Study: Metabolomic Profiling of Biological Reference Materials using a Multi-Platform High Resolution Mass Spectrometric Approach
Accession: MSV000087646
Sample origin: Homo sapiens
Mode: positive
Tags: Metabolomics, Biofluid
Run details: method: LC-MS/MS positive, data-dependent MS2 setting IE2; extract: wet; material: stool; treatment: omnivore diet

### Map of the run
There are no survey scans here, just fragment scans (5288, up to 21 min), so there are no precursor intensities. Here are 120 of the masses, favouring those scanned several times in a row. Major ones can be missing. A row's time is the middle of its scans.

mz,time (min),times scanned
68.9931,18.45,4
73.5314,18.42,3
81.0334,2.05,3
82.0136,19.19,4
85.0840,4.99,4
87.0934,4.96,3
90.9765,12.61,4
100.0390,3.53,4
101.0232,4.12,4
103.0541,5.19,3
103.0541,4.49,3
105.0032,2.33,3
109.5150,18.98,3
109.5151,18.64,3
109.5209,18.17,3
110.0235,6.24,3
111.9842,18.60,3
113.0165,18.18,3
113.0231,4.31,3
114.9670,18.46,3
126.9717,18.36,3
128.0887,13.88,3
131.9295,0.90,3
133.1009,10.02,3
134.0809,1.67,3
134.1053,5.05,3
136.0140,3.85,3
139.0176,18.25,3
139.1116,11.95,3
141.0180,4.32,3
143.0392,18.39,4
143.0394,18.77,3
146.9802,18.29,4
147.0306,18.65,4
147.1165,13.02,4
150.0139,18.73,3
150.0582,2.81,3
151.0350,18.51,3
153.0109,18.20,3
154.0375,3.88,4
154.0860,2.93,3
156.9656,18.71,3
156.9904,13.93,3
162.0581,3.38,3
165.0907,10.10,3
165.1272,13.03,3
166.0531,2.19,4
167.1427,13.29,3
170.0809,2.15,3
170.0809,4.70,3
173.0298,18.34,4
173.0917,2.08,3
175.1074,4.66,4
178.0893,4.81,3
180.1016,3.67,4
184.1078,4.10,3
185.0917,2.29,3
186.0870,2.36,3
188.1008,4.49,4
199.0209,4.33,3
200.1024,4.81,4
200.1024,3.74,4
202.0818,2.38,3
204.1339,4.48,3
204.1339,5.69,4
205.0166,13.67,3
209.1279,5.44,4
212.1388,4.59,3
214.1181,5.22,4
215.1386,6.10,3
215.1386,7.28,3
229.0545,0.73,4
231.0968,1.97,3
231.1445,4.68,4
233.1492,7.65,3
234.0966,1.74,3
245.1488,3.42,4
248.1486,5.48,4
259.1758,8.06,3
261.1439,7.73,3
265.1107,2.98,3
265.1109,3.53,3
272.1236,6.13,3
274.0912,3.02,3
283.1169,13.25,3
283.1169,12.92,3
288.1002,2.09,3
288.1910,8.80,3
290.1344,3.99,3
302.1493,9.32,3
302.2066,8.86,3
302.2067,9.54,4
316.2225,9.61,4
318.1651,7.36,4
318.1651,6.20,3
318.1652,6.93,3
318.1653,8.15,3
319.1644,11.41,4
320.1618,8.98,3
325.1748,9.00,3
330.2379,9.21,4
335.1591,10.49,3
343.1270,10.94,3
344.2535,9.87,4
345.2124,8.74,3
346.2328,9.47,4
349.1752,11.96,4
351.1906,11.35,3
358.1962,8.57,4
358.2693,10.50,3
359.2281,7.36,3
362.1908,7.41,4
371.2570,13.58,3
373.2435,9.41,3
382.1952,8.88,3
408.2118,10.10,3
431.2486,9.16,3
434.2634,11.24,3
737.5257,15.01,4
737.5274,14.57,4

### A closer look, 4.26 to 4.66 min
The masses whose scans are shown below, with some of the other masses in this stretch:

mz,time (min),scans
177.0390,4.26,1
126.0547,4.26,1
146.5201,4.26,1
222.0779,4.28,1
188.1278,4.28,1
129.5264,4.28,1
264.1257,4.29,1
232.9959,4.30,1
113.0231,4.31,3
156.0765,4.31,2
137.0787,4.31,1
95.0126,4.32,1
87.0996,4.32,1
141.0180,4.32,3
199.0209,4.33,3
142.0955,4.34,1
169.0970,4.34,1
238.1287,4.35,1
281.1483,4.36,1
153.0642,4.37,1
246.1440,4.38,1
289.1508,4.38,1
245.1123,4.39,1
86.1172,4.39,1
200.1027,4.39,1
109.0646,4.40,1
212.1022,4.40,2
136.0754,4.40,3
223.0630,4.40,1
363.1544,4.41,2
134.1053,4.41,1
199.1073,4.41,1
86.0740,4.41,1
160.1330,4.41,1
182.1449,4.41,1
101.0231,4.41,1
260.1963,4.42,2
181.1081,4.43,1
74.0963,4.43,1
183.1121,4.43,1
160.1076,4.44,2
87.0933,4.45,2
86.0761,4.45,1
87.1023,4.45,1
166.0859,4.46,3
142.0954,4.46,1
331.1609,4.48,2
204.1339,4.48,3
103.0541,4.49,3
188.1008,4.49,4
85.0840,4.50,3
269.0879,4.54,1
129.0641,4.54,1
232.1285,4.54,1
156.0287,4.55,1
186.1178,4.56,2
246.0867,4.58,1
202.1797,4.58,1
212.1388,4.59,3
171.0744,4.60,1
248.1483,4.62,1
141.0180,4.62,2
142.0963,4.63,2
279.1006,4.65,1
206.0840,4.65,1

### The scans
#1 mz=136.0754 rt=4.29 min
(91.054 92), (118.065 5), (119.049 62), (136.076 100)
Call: Composition C8H10NO+; not identified further. May be an in-source fragment.
Peak assignments: 91.054 C7H7+ (CH3NO lost); 118.065 C8H8N+ (H2O lost); 119.049 C8H7O+ (NH3 lost); 136.076 C8H10NO+ (precursor)

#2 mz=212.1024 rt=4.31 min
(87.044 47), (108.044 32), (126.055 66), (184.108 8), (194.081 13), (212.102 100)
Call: Ion formula probably C9H14N3O3+.
Peak assignments: 87.044 C4H7O2+ (C5H7N3O lost); 108.044 C6H6NO+ (C3H8N2O2 lost); 126.055 C6H8NO2+ (C3H6N2O lost); 184.108 C8H14N3O2+ (CO lost); 212.102 C9H14N3O3+ (precursor)

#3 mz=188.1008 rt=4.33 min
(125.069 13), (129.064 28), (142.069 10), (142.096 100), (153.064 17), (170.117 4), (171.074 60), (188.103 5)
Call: Precursor loses NH3 to 171.074, H2O + NH3 to 153.064, CH2O2 to 142.096.

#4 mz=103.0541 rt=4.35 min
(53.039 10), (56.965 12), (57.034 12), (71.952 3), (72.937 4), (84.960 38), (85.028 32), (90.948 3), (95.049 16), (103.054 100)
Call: Composition C8H7+; not identified further. Another ion of the same compound would help confirm this.

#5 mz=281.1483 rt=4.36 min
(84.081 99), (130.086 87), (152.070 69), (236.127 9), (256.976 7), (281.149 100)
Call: Ion formula probably C14H21N2O4+. Class: Carboxylic acids and derivatives.
Peak assignments: 84.081 C5H10N+ (C9H11NO4 lost); 130.086 C6H12NO2+ (C8H9NO2 lost); 152.070 C8H10NO2+ (C6H11NO2 lost); 236.127 C13H18NO3+ (CH3NO lost); 281.149 C14H21N2O4+ (precursor)

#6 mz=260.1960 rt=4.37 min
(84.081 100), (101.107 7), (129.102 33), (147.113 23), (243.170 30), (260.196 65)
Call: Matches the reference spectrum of H-Lys-Leu-OH. Formula C12H25N3O3, ion [M+H]+, structure CC(C)CC(NC(=O)C(N)CCCCN)C(=O)O. Ambiguous: Lysyl-Isoleucine (CCC(C)C(NC(=O)C(N)CCCCN)C(=O)O) fits too. Class: Carboxylic acids and derivatives.
Peak assignments: 84.081 C5H10N+ (C7H16N2O3 lost); 101.107 C5H13N2+ (C7H13NO3 lost); 129.102 C6H13N2O+ (C6H13NO2 lost); 147.113 C6H15N2O2+ (C6H11NO lost); 243.170 C12H23N2O3+ (NH3 lost); 260.196 C12H26N3O3+ (precursor)

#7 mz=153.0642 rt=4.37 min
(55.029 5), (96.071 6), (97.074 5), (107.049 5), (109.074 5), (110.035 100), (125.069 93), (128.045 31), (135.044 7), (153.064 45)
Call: Precursor loses CO to 125.069. Low-mass fragments fit 110.035 C4H4N3O+.

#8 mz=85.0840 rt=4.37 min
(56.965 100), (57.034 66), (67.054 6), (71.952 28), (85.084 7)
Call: Composition C5H10N+; not identified further. What was isolated is the M+1 isotope of that ion.

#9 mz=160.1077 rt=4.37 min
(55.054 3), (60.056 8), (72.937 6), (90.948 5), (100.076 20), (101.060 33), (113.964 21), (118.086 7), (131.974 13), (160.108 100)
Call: C6H14N3O2+; most likely C6H13N3O2 as [M+H]+. No structure assigned. This scan alone may not settle the call.
Possible structures for C6H13N3O2 [M+H]+ (probability): delta-guanidinovaleric acid, N=C(N)NCCCCC(=O)O 40%; not listed 60%
Peak assignments: 55.054 C4H7+ (C2H7N3O2 lost); 100.076 C5H10NO+ (CH4N2O lost); 101.060 C5H9O2+ (CH5N3 lost); 118.086 C5H12NO2+ (CH2N2 lost); 160.108 C6H14N3O2+ (precursor)

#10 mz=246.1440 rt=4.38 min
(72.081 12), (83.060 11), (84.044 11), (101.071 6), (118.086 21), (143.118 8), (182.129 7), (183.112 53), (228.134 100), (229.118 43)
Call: C10H20N3O4+; most likely C10H19N3O4 as [M+H]+. No structure assigned. Class: Carboxylic acids and derivatives.
Possible structures for C10H19N3O4 [M+H]+ (probability): Glutaminyl-Valine, CC(C)C(NC(=O)C(N)CCC(N)=O)C(=O)O 45%; not listed 55%
Peak assignments: 72.081 C4H10N+ (C6H10N2O4 lost); 83.060 C4H7N2+ (C6H13NO4 lost); 84.044 C4H6NO+ (C6H14N2O3 lost); 101.071 C4H9N2O+ (C6H11NO3 lost); 118.086 C5H12NO2+ (C5H8N2O2 lost); 143.118 C7H15N2O+ (C3H5NO3 lost); 182.129 C9H16N3O+ (CH2O2 + H2O lost); 183.112 C9H15N2O2+ (CH5NO2 lost); 228.134 C10H18N3O3+ (H2O lost); 229.118 C10H17N2O4+ (NH3 lost)

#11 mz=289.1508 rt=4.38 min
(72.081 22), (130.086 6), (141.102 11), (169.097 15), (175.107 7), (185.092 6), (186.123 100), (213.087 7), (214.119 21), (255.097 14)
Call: C11H21N4O5+; most likely C11H20N4O5 as [M+H]+. No structure assigned.
Possible structures for C11H20N4O5 [M+H]+ (probability): Asn-Val-Gly, CC(C)C(NC(=O)C(N)CC(N)=O)C(=O)NCC(=O)O 17%; not listed 83%
Peak assignments: 72.081 C4H10N+; 130.086 C6H12NO2+ (C5H9N3O3 lost); 141.102 C7H13N2O+ (C4H8N2O4 lost); 169.097 C8H13N2O2+ (C3H8N2O3 lost); 175.107 C7H15N2O3+ (C4H6N2O2 lost); 185.092 C8H13N2O3+ (C3H8N2O2 lost); 186.123 C8H16N3O2+ (C3H5NO3 lost); 213.087 C9H13N2O4+ (C2H8N2O lost); 214.119 C9H16N3O3+ (C2H5NO2 lost)

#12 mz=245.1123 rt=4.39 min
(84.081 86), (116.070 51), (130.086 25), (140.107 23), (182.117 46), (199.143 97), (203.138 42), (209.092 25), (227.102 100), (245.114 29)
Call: Tentatively Glu-Pro, NC(CCC(=O)O)C(=O)N1CCCC1C(=O)O or a related isomer (C10H16N2O5, [M+H]+). Class: Carboxylic acids and derivatives.
Possible structures for C10H16N2O5 [M+H]+ (probability): Glu-Pro, NC(CCC(=O)O)C(=O)N1CCCC1C(=O)O 39%; not listed 61%
Peak assignments: 84.081 C5H10N+ (C5H7NO5 lost); 116.070 C5H10NO2+ (C5H7NO3 lost); 130.086 C6H12NO2+ (C4H5NO3 lost); 140.107 C8H14NO+ (C2H3NO4 lost); 209.092 C10H13N2O3+ (2 H2O lost); 227.102 C10H15N2O4+ (H2O lost); 245.114 C10H17N2O5+ (precursor)

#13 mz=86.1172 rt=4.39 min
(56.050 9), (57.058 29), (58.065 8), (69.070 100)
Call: No annotation.

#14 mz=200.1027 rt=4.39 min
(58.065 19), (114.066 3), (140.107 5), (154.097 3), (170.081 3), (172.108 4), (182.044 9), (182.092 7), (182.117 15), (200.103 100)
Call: Composition C8H14N3O3+; not identified further.
Peak assignments: 58.065 C3H8N+ (C5H6N2O3 lost); 114.066 C4H8N3O+ (C4H6O2 lost); 154.097 C7H12N3O+ (CH2O2 lost); 172.108 C7H14N3O2+ (CO lost); 182.092 C8H12N3O2+ (H2O lost); 200.103 C8H14N3O3+ (precursor)

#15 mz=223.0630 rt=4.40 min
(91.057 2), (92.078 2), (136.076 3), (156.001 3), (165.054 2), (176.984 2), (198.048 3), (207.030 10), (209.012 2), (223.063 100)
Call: Likely siloxane background ion. This scan alone may not settle the call.

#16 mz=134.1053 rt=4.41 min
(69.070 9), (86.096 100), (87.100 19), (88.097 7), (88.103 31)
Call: Low-mass fragments fit 86.096 C5H12N+, 69.070 C5H9+. Possible markers: 86.096 (leucine or isoleucine immonium).

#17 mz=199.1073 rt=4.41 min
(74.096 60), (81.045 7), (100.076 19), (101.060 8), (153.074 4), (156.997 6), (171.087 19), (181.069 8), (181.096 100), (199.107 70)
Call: C9H15N2O3+; most likely C9H14N2O3 as [M+H]+. No structure assigned.
Peak assignments: 74.096 C4H12N+ (C5H3NO3 lost); 81.045 C4H5N2+ (C5H10O3 lost); 100.076 C5H10NO+ (C4H5NO2 lost); 101.060 C5H9O2+ (C4H6N2O lost); 181.096 C9H13N2O2+ (H2O lost); 199.107 C9H15N2O3+ (precursor)

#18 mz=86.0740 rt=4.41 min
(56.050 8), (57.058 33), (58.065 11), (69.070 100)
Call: Low-mass fragments fit 69.070 C5H9+.

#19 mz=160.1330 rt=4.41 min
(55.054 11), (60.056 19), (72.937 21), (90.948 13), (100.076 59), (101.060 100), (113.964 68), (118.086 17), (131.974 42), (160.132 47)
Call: Composition C8H18NO2+; not identified further.
Peak assignments: 55.054 C4H7+ (C4H11NO2 lost); 100.076 C5H10NO+ (C3H8O lost); 101.060 C5H9O2+ (C3H9N lost); 118.086 C5H12NO2+ (C3H6 lost); 160.132 C8H18NO2+ (precursor)

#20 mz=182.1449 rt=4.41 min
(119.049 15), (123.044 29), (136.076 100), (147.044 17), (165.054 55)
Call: Unassigned.

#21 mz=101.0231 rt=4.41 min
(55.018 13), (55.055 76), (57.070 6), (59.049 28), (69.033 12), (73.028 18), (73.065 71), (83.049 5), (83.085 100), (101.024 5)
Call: Ion formula probably C4H5O3+. Some main peaks are unassigned, so the spectrum may be mixed.

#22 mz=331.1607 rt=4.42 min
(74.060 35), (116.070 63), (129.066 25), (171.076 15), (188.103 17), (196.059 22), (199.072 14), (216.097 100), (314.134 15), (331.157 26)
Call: Tentatively Thr-Asn-Pro, CC(O)C(N)C(=O)NC(CC(N)=O)C(=O)N1CCCC1C(=O)O or a related isomer (C13H22N4O6, [M+H]+). Class: Polypeptides.
Possible structures for C13H22N4O6 [M+H]+ (probability): Thr-Asn-Pro, CC(O)C(N)C(=O)NC(CC(N)=O)C(=O)N1CCCC1C(=O)O 45%; not listed 55%
Peak assignments: 74.060 C3H8NO+; 116.070 C5H10NO2+; 129.066 C5H9N2O2+; 171.076 C7H11N2O3+ (C6H12N2O3 lost); 188.103 C7H14N3O3+ (C6H9NO3 lost); 196.059 C9H10NO4+ (C4H13N3O2 lost); 199.072 C8H11N2O4+ (C5H12N2O2 lost); 216.097 C8H14N3O4+ (C5H9NO2 lost); 314.134 C13H20N3O6+ (NH3 lost); 331.157 C13H23N4O6+ (precursor)

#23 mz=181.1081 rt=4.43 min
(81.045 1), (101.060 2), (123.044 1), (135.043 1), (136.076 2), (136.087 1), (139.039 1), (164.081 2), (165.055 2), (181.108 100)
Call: C8H13N4O+; most likely C8H12N4O as [M+H]+. No structure assigned.

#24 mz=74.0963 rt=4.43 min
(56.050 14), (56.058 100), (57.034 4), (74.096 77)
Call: Composition C4H12N+; not identified further.

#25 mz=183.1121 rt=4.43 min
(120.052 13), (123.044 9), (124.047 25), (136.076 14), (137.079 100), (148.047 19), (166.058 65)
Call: Ion formula probably C9H15N2O2+. Another ion of the same compound would help confirm this. Some main peaks are unassigned, so the spectrum may be mixed.

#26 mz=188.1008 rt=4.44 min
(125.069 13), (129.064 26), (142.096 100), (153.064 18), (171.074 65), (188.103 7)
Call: Precursor loses NH3 to 171.074, H2O + NH3 to 153.064, CH2O2 to 142.096.

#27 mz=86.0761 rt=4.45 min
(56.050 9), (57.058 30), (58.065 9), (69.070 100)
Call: Unknown.

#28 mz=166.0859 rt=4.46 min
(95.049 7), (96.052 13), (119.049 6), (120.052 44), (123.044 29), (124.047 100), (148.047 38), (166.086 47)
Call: Composition C9H12NO2+; not identified further. Some main peaks are unassigned, so the spectrum may be mixed.

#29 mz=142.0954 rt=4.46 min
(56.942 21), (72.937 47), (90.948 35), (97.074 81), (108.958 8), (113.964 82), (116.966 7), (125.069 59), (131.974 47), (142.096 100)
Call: Likely inorganic or metal-containing ion.

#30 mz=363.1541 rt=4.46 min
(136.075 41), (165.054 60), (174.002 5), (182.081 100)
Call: Composition C18H23N2O6+; not identified further. Class: Carboxylic acids and derivatives.
Peak assignments: 136.075 C8H10NO+; 165.054 C9H9O3+ (C9H14N2O3 lost); 174.002 C5H4NO6+ (C13H19N lost); 182.081 C9H12NO3+ (C9H11NO3 lost)

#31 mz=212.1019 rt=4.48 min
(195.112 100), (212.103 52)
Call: Ion formula probably C9H14N3O3+. This scan alone may not settle the call. Some main peaks are unassigned, so the spectrum may be mixed.

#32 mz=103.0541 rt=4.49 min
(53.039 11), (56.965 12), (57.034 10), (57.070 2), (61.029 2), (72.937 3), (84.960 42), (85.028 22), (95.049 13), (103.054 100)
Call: Composition C8H7+; not identified further. This scan alone may not settle the call.

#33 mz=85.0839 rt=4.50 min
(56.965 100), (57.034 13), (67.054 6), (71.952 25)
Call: Composition C5H10N+; not identified further. What was isolated is the M+1 isotope of that ion.

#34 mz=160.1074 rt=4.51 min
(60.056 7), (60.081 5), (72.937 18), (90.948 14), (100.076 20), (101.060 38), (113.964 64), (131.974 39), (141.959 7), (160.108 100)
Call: C6H14N3O2+; most likely C6H13N3O2 as [M+H]+. No structure assigned.

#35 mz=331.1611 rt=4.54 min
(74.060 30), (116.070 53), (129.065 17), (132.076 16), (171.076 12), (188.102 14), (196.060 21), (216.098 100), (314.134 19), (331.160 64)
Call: Tentatively Thr-Asn-Pro, CC(O)C(N)C(=O)NC(CC(N)=O)C(=O)N1CCCC1C(=O)O or a related isomer (C13H22N4O6, [M+H]+). Class: Polypeptides.
Possible structures for C13H22N4O6 [M+H]+ (probability): Thr-Asn-Pro, CC(O)C(N)C(=O)NC(CC(N)=O)C(=O)N1CCCC1C(=O)O 45%; not listed 55%
Peak assignments: 74.060 C3H8NO+; 116.070 C5H10NO2+; 129.065 C5H9N2O2+; 132.076 C4H10N3O2+ (C9H13NO4 lost); 171.076 C7H11N2O3+ (C6H12N2O3 lost); 188.102 C7H14N3O3+ (C6H9NO3 lost); 196.060 C9H10NO4+ (C4H13N3O2 lost); 216.098 C8H14N3O4+ (C5H9NO2 lost); 314.134 C13H20N3O6+ (NH3 lost); 331.160 C13H23N4O6+ (precursor)

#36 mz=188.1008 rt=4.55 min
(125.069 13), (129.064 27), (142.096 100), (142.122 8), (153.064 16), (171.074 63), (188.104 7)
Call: Precursor loses NH3 to 171.074, H2O + NH3 to 153.064, CH2O2 to 142.096.

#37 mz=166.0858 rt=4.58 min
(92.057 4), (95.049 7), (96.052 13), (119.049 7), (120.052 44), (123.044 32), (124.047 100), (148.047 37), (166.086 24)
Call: Composition C9H12NO2+; not identified further. Some main peaks are unassigned, so the spectrum may be mixed.

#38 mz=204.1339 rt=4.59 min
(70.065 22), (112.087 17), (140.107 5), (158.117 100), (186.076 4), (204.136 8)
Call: Composition C8H18N3O3+; not identified further.

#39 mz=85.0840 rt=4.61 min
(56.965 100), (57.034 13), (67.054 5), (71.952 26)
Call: Composition C5H10N+; not identified further. What was isolated is the M+1 isotope of that ion.

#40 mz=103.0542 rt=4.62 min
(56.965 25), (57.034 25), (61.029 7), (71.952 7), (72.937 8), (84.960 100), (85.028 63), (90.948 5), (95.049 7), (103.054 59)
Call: Composition C8H7+; not identified further. This scan alone may not settle the call. Some main peaks are unassigned, so the spectrum may be mixed.

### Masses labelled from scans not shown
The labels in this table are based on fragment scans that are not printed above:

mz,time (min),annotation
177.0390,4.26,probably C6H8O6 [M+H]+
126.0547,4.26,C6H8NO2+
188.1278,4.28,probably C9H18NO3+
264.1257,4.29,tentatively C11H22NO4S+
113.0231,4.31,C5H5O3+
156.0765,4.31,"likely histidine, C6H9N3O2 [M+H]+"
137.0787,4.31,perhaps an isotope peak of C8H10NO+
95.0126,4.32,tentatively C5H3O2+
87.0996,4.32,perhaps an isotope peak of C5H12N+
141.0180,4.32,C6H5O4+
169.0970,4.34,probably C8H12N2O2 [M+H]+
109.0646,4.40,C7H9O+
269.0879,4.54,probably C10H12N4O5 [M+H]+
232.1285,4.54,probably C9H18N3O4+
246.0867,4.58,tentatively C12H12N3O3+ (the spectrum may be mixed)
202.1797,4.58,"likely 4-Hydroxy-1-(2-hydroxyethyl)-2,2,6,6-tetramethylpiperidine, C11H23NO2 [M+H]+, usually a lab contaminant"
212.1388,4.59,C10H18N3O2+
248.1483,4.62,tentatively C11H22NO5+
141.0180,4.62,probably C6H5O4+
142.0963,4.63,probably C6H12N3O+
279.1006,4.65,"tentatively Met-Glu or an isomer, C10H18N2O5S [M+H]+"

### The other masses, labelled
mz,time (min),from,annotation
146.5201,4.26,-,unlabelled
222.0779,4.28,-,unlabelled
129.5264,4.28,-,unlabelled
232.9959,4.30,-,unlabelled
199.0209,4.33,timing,probably [M+Na]+ of the molecule that gives 177.0390 (C6H8O6)
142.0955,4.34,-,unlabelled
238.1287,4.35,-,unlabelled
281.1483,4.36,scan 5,tentatively C14H21N2O4+
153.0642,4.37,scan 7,unlabelled
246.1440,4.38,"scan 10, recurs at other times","probably C10H19N3O4 [M+H]+ (perhaps background, or a peak's tail)"
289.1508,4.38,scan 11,probably C11H20N4O5 [M+H]+
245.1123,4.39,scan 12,"tentatively Glu-Pro or an isomer, C10H16N2O5 [M+H]+"
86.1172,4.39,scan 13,unlabelled
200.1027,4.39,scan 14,C8H14N3O3+
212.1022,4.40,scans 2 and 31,tentatively C9H14N3O3+
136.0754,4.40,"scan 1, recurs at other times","C8H10NO+ (perhaps background, or a peak's tail)"
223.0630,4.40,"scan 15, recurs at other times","probably a siloxane background ion (perhaps background, or a peak's tail)"
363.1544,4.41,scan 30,C18H23N2O6+
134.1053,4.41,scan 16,unlabelled
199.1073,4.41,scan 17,probably C9H14N2O3 [M+H]+
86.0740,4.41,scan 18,unlabelled
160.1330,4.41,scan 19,C8H18NO2+
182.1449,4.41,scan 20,unlabelled
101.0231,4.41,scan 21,tentatively C4H5O3+ (the spectrum may be mixed)
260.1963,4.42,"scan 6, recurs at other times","putatively H-Lys-Leu-OH or an isomer, C12H25N3O3 [M+H]+ (perhaps background, or a peak's tail)"
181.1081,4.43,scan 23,probably C8H12N4O [M+H]+
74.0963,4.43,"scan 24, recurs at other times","probably C4H12N+ (perhaps background, or a peak's tail)"
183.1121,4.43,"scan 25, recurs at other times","tentatively C9H15N2O2+ (the spectrum may be mixed) (perhaps background, or a peak's tail)"
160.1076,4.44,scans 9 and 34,probably C6H13N3O2 [M+H]+
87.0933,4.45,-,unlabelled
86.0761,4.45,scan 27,unlabelled
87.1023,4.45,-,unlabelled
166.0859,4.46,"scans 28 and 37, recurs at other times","probably C9H12NO2+ (the spectrum may be mixed) (perhaps background, or a peak's tail)"
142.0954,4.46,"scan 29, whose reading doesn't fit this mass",unlabelled
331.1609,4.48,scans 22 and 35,"tentatively Thr-Asn-Pro or an isomer, C13H22N4O6 [M+H]+"
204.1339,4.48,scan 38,probably C8H18N3O3+
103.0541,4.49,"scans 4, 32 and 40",probably C8H7+
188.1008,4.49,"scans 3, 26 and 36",unlabelled
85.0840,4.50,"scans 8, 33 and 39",perhaps an isotope peak of C5H10N+
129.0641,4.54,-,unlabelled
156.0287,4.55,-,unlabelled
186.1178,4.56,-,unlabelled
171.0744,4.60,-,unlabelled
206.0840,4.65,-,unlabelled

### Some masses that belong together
- At 4.26 min, 2 masses probably come from one molecule, C6H8O6: 177.0390 [M+H]+ and 199.0209 [M+Na]+.